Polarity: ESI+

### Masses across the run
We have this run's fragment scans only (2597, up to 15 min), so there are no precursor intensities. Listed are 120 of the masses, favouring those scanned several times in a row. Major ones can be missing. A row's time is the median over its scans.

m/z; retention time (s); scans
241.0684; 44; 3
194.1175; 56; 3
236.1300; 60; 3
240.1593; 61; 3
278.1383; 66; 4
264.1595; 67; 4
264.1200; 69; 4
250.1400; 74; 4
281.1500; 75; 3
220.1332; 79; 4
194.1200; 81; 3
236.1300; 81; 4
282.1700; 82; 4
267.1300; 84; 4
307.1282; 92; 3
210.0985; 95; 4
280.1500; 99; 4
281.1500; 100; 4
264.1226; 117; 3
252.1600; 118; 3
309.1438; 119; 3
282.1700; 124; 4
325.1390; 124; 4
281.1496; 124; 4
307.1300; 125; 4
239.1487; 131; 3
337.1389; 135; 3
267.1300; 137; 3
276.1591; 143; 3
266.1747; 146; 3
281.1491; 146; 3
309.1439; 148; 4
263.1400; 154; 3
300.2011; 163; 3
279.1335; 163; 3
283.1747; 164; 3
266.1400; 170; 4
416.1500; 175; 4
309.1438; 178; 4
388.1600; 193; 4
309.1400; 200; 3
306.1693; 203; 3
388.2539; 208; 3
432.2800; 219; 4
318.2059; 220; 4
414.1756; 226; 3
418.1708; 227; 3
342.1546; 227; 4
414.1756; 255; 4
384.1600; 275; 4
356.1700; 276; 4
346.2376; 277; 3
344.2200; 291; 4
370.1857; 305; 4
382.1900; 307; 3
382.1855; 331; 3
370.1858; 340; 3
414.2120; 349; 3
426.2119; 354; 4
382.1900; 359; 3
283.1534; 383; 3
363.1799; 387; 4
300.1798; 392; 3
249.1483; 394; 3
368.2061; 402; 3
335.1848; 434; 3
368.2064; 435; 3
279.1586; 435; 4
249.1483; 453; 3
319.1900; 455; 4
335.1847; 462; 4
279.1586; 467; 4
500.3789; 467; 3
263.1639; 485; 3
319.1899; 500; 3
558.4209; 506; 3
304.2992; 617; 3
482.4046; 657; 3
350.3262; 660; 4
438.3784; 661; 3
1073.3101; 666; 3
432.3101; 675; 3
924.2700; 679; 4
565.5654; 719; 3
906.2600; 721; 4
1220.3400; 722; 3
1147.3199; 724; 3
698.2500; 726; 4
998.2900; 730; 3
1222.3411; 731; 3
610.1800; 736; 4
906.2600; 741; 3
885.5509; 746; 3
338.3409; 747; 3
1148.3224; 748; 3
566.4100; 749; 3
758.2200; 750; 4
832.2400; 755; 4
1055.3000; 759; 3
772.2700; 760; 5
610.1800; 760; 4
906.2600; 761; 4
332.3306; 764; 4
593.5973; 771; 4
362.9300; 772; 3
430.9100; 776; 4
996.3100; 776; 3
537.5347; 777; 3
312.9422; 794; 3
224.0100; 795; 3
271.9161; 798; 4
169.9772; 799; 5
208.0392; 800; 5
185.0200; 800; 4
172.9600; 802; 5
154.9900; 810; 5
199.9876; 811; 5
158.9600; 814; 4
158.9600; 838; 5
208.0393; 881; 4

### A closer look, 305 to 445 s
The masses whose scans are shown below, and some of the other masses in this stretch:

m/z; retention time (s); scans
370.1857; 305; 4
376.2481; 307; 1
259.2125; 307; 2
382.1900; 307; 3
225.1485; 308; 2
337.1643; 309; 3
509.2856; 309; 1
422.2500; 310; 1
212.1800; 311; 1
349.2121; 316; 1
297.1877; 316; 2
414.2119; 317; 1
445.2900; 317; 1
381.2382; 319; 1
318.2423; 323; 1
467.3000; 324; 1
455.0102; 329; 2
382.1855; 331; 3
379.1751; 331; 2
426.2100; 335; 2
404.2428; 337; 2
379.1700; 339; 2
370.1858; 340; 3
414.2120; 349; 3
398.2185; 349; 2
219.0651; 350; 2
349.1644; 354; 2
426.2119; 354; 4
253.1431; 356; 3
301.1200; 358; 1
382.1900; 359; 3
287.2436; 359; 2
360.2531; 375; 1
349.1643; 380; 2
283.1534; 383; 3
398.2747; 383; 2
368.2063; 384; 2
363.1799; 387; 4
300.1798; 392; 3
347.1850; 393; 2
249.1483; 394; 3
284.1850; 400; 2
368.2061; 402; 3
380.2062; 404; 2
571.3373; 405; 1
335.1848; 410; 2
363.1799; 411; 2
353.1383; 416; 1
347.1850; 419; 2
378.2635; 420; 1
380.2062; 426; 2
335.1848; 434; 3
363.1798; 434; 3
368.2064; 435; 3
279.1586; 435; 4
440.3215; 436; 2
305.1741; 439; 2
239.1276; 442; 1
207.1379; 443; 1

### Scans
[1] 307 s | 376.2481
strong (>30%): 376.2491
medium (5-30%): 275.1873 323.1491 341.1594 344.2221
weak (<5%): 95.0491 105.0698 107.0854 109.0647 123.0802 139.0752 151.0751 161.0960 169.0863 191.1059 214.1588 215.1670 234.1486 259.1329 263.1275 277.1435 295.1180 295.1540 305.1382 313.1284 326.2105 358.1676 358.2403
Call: Best ion formula, uncertain: C22H34NO4+. (p = 0.87).
Peak formulas, by exact mass: 95.0491 C6H7O+ | 105.0698 C8H9+ | 107.0854 C8H11+ | 109.0647 C7H9O+ | 123.0802 C8H11O+ | 139.0752 C8H11O2+ | 151.0751 C9H11O2+ | 161.0960 C11H13O+ | 169.0863 C9H13O3+ | 191.1059 C12H15O2+ (loss of C10H19NO2) | 214.1588 C15H20N+ (loss of C7H14O4) | 215.1670 C15H21N+• | 234.1486 C14H20NO2+ (loss of C8H14O2) | 259.1329 C16H19O3+ (loss of C6H15NO) | 263.1275 C15H19O4+ (loss of C7H15N) | 275.1873 C17H25NO2+• | 277.1435 C16H21O4+ (loss of C6H13N) | 326.2105 C21H28NO2+ | 344.2221 C21H30NO3+ (loss of CH4O) | 376.2491 C22H34NO4+ (precursor)
Ranked candidates: Canrenoic acid, CC12CCC(=O)C=C1C=CC1C2CCC2(C)C1CCC2(O)CCC(=O)O as [M+NH4]+ (0.09) | CCN1C2OC3CCC2(C)C2CC4C1C32C1CC2C(OC)CC4(O)C1C2O as [M+H]+ (0.04) | CCN1CC2(O)CCC(O)C34C5CC6C(OC)CC(O)(C(CC23)C14)C5C6OC as [M+H-H2O]+ (0.03) | not listed (0.84)

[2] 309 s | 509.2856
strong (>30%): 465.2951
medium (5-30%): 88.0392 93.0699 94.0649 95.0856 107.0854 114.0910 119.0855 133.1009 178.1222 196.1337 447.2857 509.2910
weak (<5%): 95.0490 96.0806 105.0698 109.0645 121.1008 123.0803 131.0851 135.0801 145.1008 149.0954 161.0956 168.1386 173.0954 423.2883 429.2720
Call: Best ion formula, uncertain: C26H41N2O8+. (p = 0.65).
Peak formulas, by exact mass: 88.0392 C3H6NO2+ | 93.0699 C7H9+ | 94.0649 C6H8N+ | 95.0490 C6H7O+ | 95.0856 C7H11+ | 96.0806 C6H10N+ | 107.0854 C8H11+ | 114.0910 C6H12NO+ | 119.0855 C9H11+ | 178.1222 C11H16NO+ | 196.1337 C11H18NO2+ | 447.2857 C25H39N2O5+ (loss of CH2O3) | 465.2951 C25H41N2O6+ (loss of CO2) | 509.2910 C26H41N2O8+ (precursor)

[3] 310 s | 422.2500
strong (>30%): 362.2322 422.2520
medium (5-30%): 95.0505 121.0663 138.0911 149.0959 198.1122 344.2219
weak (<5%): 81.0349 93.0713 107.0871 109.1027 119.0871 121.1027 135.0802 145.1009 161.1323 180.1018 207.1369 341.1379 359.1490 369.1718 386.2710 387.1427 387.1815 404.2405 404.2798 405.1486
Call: By mass alone: 161.1323 C12H17+, 149.0959 C10H13O+, 145.1009 C11H13+, 138.0911 C8H12NO+, 135.0802 C9H11O+.

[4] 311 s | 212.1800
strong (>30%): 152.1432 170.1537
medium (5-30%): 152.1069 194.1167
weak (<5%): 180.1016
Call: Unknown.

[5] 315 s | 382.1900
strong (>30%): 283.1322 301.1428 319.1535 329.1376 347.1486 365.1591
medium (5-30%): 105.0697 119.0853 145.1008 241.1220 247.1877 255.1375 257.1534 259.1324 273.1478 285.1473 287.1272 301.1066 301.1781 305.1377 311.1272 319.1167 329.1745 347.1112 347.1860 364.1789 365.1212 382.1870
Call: Likely metal adduct ion. (p = 0.83)

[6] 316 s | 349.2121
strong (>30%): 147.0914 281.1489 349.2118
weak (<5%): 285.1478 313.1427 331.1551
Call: Best ion formula, uncertain: C19H29N2O4+. (p = 0.58).
Peak formulas, by exact mass: 147.0914 C9H11N2+ | 281.1489 C14H21N2O4+ (loss of C5H8) | 349.2118 C19H29N2O4+ (precursor)

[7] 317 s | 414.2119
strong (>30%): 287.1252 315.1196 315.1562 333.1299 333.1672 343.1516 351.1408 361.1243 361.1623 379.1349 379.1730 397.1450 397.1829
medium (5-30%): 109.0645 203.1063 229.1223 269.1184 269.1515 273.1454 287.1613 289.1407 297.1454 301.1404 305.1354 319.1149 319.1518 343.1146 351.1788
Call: By mass alone: 109.0645 C7H9O+.

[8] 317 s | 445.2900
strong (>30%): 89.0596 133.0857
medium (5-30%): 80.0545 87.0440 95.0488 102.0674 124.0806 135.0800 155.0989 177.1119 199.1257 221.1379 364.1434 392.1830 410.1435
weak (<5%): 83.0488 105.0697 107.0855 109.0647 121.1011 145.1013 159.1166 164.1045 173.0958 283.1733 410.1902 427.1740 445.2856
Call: Candidate ion formulas, none certain: C22H41N2O7+ 0.26. By mass alone: 135.0800 C9H11O+, 95.0488 C6H7O+, 89.0596 C4H9O2+, 87.0440 C4H7O2+. Often a marker: 89.0596 (polyethylene glycol unit); isomers are possible.

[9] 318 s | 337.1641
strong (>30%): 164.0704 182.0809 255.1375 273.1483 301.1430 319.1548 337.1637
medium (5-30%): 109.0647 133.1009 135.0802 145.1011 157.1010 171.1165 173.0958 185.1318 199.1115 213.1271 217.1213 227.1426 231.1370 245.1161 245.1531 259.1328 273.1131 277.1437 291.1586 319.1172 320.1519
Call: Likely formula C18H24O6 ([M+H]+, ion C18H25O6+). (p = 0.93).
Peak formulas, by exact mass: 109.0647 C7H9O+ | 135.0802 C9H11O+ | 145.1011 C11H13+ (loss of C7H12O6) | 157.1010 C12H13+ (loss of C6H12O6) | 171.1165 C13H15+ (loss of C5H10O6) | 173.0958 C12H13O+ (loss of C6H12O5) | 185.1318 C14H17+ (loss of C4H8O6) | 199.1115 C14H15O+ (loss of C4H10O5) | 213.1271 C15H17O+ (loss of C3H8O5) | 217.1213 C14H17O2+ (loss of C4H8O4) | 227.1426 C16H19O+ (loss of C2H6O5) | 231.1370 C15H19O2+ (loss of C3H6O4) | 245.1161 C15H17O3+ (loss of C3H8O3) | 245.1531 C16H21O2+ (loss of C2H4O4) | 255.1375 C17H19O2+ | 259.1328 C16H19O3+ (loss of C2H6O3) | 273.1483 C17H21O3+ (loss of CH2O2 + H2O) | 277.1437 C16H21O4+ (loss of C2H4O2) | 291.1586 C17H23O4+ (loss of CH2O2) | 301.1430 C18H21O4+ (loss of 2 H2O) | 319.1548 C18H23O5+ (loss of H2O) | 337.1637 C18H25O6+ (precursor)

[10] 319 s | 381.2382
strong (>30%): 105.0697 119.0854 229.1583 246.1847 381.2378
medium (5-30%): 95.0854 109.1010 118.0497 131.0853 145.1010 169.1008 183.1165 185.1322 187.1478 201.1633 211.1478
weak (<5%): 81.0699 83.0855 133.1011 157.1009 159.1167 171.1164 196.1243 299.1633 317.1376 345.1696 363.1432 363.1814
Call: Candidate ion formulas, none certain: C20H33N2O5+ 0.71. The first would be C20H32N2O5 as [M+H]+. Assuming C20H33N2O5+: fragment formulas: 246.1847 C16H24NO+, 229.1583 C16H21O+, 201.1633 C15H21+, 187.1478 C14H19+, 185.1322 C14H17+, 183.1165 C14H15+, 169.1008 C13H13+, 157.1009 C12H13+, 145.1010 C11H13+, 131.0853 C10H11+, 119.0854 C9H11+, 118.0497 C4H8NO3+, 109.1010 C8H13+, 105.0697 C8H9+, 95.0854 C7H11+, 83.0855 C6H11+.

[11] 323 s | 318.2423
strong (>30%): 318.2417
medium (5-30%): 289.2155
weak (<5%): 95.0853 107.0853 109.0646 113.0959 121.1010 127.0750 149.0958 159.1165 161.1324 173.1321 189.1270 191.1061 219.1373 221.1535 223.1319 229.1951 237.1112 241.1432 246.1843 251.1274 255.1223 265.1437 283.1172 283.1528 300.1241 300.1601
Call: Likely formula C20H31NO2 ([M+H]+, ion C20H32NO2+). (p = 0.82).
Peak formulas, by exact mass: 95.0853 C7H11+ | 107.0853 C8H11+ | 109.0646 C7H9O+ | 113.0959 C7H13O+ | 121.1010 C9H13+ (loss of C11H19NO2) | 127.0750 C7H11O2+ (loss of C13H21N) | 149.0958 C10H13O+ (loss of C10H19NO) | 159.1165 C12H15+ (loss of C8H17NO2) | 161.1324 C12H17+ (loss of C8H15NO2) | 173.1321 C13H17+ (loss of C7H15NO2) | 189.1270 C13H17O+ (loss of C7H15NO) | 191.1061 C12H15O2+ (loss of C8H17N) | 219.1373 C14H19O2+ (loss of C6H13N) | 221.1535 C14H21O2+ (loss of C6H11N) | 229.1951 C17H25+ (loss of C3H7NO2) | 246.1843 C16H24NO+ (loss of C4H8O) | 289.2155 C19H29O2+ (loss of CH3N) | 318.2417 C20H32NO2+ (precursor)

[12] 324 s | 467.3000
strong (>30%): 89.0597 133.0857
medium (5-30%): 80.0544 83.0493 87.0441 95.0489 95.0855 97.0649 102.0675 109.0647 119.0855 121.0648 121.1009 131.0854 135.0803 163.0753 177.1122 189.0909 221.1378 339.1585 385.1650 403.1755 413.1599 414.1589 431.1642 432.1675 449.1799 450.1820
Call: Best ion formula, uncertain: C26H43O7+. This scan alone may not settle the call. (p = 0.82).
Peak formulas, by exact mass: 83.0493 C5H7O+ | 87.0441 C4H7O2+ | 95.0489 C6H7O+ | 95.0855 C7H11+ | 97.0649 C6H9O+ | 109.0647 C7H9O+ | 119.0855 C9H11+ | 121.0648 C8H9O+ | 121.1009 C9H13+ | 131.0854 C10H11+ | 135.0803 C9H11O+ | 163.0753 C10H11O2+ | 189.0909 C12H13O2+

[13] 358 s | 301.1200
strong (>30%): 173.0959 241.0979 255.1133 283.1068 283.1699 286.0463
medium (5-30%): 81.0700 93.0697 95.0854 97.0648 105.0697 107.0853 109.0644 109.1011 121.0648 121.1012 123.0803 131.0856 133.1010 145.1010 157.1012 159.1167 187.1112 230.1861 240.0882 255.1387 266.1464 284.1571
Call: Neutral losses: CH2O2 to 255.1133, C2H4O2 to 241.0979. By mass alone: 159.1167 C12H15+, 157.1012 C12H13+, 145.1010 C11H13+, 131.0856 C10H11+, 123.0803 C8H11O+, 121.1012 C9H13+, 121.0648 C8H9O+, 109.1011 C8H13+, 109.0644 C7H9O+, 107.0853 C8H11+, 105.0697 C8H9+, 97.0648 C6H9O+, 95.0854 C7H11+, 93.0697 C7H9+, 81.0700 C6H9+.

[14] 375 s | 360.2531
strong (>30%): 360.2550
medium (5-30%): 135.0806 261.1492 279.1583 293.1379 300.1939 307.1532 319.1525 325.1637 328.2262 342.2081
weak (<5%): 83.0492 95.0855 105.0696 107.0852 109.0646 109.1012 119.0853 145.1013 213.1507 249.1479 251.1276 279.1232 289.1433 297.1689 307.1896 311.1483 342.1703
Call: Neutral losses: CH4O to 328.2262. By mass alone: 145.1013 C11H13+, 135.0806 C9H11O+, 119.0853 C9H11+, 109.1012 C8H13+, 109.0646 C7H9O+, 107.0852 C8H11+, 105.0696 C8H9+, 95.0855 C7H11+, 83.0492 C5H7O+.

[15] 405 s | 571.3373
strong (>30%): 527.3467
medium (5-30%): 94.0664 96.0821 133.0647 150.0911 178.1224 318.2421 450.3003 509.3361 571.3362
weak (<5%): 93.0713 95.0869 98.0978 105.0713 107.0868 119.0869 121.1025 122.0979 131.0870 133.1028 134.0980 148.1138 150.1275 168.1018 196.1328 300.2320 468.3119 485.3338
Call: Likely formula C32H46N2O7 ([M+H]+, ion C32H47N2O7+). (p = 0.90).
Peak formulas, by exact mass: 133.0647 C9H9O+ | 150.0911 C9H12NO+ | 150.1275 C10H16N+ | 178.1224 C11H16NO+ | 196.1328 C11H18NO2+ | 300.2320 C20H30NO+ | 318.2421 C20H32NO2+ | 450.3003 C29H40NO3+ (loss of C3H7NO4) | 468.3119 C29H42NO4+ (loss of C3H5NO3) | 509.3361 C31H45N2O4+ (loss of CH2O3) | 527.3467 C31H47N2O5+ (loss of CO2) | 571.3362 C32H47N2O7+ (precursor)

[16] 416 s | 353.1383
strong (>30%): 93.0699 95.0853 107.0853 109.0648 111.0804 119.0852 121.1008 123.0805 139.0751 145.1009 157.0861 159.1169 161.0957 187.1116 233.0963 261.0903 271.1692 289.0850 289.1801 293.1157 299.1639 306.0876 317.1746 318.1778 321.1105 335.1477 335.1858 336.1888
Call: Best ion formula, uncertain: C21H21O5+. (p = 0.80).
Peak formulas, by exact mass: 93.0699 C7H9+ | 95.0853 C7H11+ | 107.0853 C8H11+ | 109.0648 C7H9O+ | 111.0804 C7H11O+ | 119.0852 C9H11+ | 121.1008 C9H13+ | 123.0805 C8H11O+ | 139.0751 C8H11O2+ | 145.1009 C11H13+ | 157.0861 C8H13O3+ (loss of C13H8O2) | 159.1169 C12H15+ (loss of C9H6O5) | 161.0957 C11H13O+ (loss of C10H8O4) | 187.1116 C13H15O+ (loss of C8H6O4) | 233.0963 C17H13O+ (loss of C4H8O4) | 261.0903 C18H13O2+ (loss of C3H8O3) | 289.0850 C19H13O3+ | 293.1157 C19H17O3+ (loss of C2H4O2) | 306.0876 C19H14O4+• | 321.1105 C20H17O4+ (loss of CH4O)

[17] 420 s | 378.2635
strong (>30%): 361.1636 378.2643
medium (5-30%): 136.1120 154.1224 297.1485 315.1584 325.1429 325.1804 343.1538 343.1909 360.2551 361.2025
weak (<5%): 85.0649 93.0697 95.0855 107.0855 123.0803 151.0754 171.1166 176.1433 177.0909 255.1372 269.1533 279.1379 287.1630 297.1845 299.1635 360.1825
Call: Likely formula C22H35NO4 ([M+H]+, ion C22H36NO4+).

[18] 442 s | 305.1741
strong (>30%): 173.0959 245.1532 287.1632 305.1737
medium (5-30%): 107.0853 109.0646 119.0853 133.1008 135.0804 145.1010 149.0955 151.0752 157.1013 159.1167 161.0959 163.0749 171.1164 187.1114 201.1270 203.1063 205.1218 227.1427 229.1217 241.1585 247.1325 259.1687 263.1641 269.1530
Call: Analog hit: artemisinin | CC1CCC2C(C)C(=O)OC3OC4(C)CCC1C32OO4 | [M+H-2H2O]+ | delta +58.0419 | +C3H6O. That gives C18H25O4+. The formula is firmer than the structure.
Peak formulas, by exact mass: 107.0853 C8H11+ (loss of C10H14O4) | 119.0853 C9H11+ (loss of C9H14O4) | 135.0804 C9H11O+ (loss of C9H14O3) | 145.1010 C11H13+ (loss of C7H12O4) | 149.0955 C10H13O+ (loss of C8H12O3) | 151.0752 C9H11O2+ (loss of C9H14O2) | 159.1167 C12H15+ (loss of C6H10O4) | 161.0959 C11H13O+ (loss of C7H12O3) | 173.0959 C12H13O+ (loss of C6H12O3) | 187.1114 C13H15O+ (loss of C5H10O3) | 201.1270 C14H17O+ (loss of C4H8O3) | 203.1063 C13H15O2+ (loss of C5H10O2) | 205.1218 C13H17O2+ (loss of C5H8O2) | 229.1217 C15H17O2+ (loss of C3H8O2) | 241.1585 C17H21O+ (loss of CH2O2 + H2O) | 245.1532 C16H21O2+ (loss of C2H4O2) | 247.1325 C15H19O3+ (loss of C3H6O) | 259.1687 C17H23O2+ (loss of CH2O2) | 263.1641 C16H23O3+ (loss of C2H2O) | 269.1530 C18H21O2+ (loss of 2 H2O) | 287.1632 C18H23O3+ (loss of H2O) | 305.1737 C18H25O4+ (precursor)

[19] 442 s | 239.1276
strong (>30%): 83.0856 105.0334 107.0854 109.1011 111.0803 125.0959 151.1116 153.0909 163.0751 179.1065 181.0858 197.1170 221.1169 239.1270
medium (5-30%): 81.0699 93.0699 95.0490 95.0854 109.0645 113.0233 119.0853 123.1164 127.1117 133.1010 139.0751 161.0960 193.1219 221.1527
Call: Likely formula C13H18O4 ([M+H]+, ion C13H19O4+). (p = 0.98). Class: Benzene and substituted derivatives.
Peak formulas, by exact mass: 81.0699 C6H9+ (loss of C7H10O4) | 83.0856 C6H11+ (loss of C7H8O4) | 93.0699 C7H9+ (loss of C6H10O4) | 95.0490 C6H7O+ (loss of C7H12O3) | 95.0854 C7H11+ (loss of C6H8O4) | 105.0334 C7H5O+ (loss of C6H14O3) | 107.0854 C8H11+ (loss of C5H8O4) | 109.0645 C7H9O+ (loss of C6H10O3) | 109.1011 C8H13+ (loss of C5H6O4) | 111.0803 C7H11O+ (loss of C6H8O3) | 113.0233 C5H5O3+ (loss of C8H14O) | 119.0853 C9H11+ (loss of C4H8O4) | 123.1164 C9H15+ (loss of C4H4O4) | 125.0959 C8H13O+ (loss of C5H6O3) | 127.1117 C8H15O+ (loss of C5H4O3) | 139.0751 C8H11O2+ (loss of C5H8O2) | 151.1116 C10H15O+ (loss of C3H4O3) | 153.0909 C9H13O2+ (loss of C4H6O2) | 161.0960 C11H13O+ (loss of C2H6O3) | 163.0751 C10H11O2+ (loss of C3H8O2) | 179.1065 C11H15O2+ (loss of C2H4O2) | 181.0858 C10H13O3+ (loss of C3H6O) | 193.1219 C12H17O2+ (loss of CH2O2) | 197.1170 C11H17O3+ (loss of C2H2O) | 221.1169 C13H17O3+ (loss of H2O) | 239.1270 C13H19O4+ (precursor)

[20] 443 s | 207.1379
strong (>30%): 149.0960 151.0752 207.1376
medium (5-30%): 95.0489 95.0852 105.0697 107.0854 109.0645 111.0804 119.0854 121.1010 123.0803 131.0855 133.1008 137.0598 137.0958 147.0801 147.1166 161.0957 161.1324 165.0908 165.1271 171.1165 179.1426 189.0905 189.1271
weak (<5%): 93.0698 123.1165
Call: Composition C13H19O2+; not identified further. (p = 1.00).
Peak formulas, by exact mass: 93.0698 C7H9+ (loss of C6H10O2) | 95.0489 C6H7O+ (loss of C7H12O) | 95.0852 C7H11+ (loss of C6H8O2) | 105.0697 C8H9+ (loss of C5H10O2) | 107.0854 C8H11+ (loss of C5H8O2) | 109.0645 C7H9O+ (loss of C6H10O) | 111.0804 C7H11O+ (loss of C6H8O) | 119.0854 C9H11+ (loss of C4H8O2) | 121.1010 C9H13+ (loss of C4H6O2) | 123.0803 C8H11O+ (loss of C5H8O) | 123.1165 C9H15+ (loss of C4H4O2) | 131.0855 C10H11+ (loss of C3H8O2) | 137.0598 C8H9O2+ (loss of C5H10) | 137.0958 C9H13O+ (loss of C4H6O) | 147.0801 C10H11O+ (loss of C3H8O) | 147.1166 C11H15+ (loss of C2H4O2) | 149.0960 C10H13O+ (loss of C3H6O) | 151.0752 C9H11O2+ (loss of C4H8) | 161.0957 C11H13O+ (loss of C2H6O) | 161.1324 C12H17+ (loss of CH2O2) | 165.0908 C10H13O2+ (loss of C3H6) | 165.1271 C11H17O+ (loss of C2H2O) | 171.1165 C13H15+ (loss of 2 H2O) | 179.1426 C12H19O+ (loss of CO) | 189.1271 C13H17O+ (loss of H2O) | 207.1376 C13H19O2+ (precursor)

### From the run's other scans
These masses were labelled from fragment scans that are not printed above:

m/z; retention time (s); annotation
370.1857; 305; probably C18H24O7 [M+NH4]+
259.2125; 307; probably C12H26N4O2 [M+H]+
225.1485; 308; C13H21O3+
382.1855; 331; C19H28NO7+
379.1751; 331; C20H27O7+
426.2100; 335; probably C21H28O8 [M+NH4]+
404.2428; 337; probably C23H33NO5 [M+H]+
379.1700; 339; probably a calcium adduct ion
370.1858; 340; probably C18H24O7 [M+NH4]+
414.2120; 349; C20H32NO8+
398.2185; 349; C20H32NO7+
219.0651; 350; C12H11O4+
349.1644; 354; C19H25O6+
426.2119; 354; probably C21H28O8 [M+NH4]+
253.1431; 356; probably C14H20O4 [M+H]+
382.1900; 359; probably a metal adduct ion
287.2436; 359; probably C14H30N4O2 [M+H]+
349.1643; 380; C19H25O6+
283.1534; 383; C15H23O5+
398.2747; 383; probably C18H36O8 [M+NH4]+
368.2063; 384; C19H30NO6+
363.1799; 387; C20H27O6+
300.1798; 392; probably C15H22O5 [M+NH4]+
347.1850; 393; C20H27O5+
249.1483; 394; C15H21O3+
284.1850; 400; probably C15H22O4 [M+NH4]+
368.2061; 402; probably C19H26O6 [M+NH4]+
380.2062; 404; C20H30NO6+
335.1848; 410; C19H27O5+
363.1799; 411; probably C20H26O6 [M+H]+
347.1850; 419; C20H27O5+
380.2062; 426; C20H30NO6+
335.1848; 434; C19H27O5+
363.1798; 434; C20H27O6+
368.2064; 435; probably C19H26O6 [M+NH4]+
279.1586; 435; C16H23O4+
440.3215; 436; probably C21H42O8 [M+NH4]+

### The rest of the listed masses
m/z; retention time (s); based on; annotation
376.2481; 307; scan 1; tentatively C22H34NO4+
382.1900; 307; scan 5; probably a metal adduct ion
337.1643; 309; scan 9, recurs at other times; probably C18H24O6 [M+H]+ (perhaps background, or a peak's tail)
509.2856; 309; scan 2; tentatively C26H41N2O8+
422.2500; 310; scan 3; unlabelled
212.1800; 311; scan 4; unlabelled
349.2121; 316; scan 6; tentatively C19H29N2O4+
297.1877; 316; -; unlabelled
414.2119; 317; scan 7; unlabelled
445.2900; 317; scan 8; unlabelled
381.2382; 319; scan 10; unlabelled
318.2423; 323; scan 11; probably C20H31NO2 [M+H]+
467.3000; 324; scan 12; tentatively C26H43O7+
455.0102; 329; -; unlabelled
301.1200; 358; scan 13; unlabelled
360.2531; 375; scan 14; unlabelled
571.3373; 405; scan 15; probably C32H46N2O7 [M+H]+
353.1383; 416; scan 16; tentatively C21H21O5+
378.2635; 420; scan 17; probably C22H35NO4 [M+H]+
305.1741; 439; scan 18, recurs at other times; C18H25O4+ (perhaps background, or a peak's tail)
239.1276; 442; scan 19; probably C13H18O4 [M+H]+
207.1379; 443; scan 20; C13H19O2+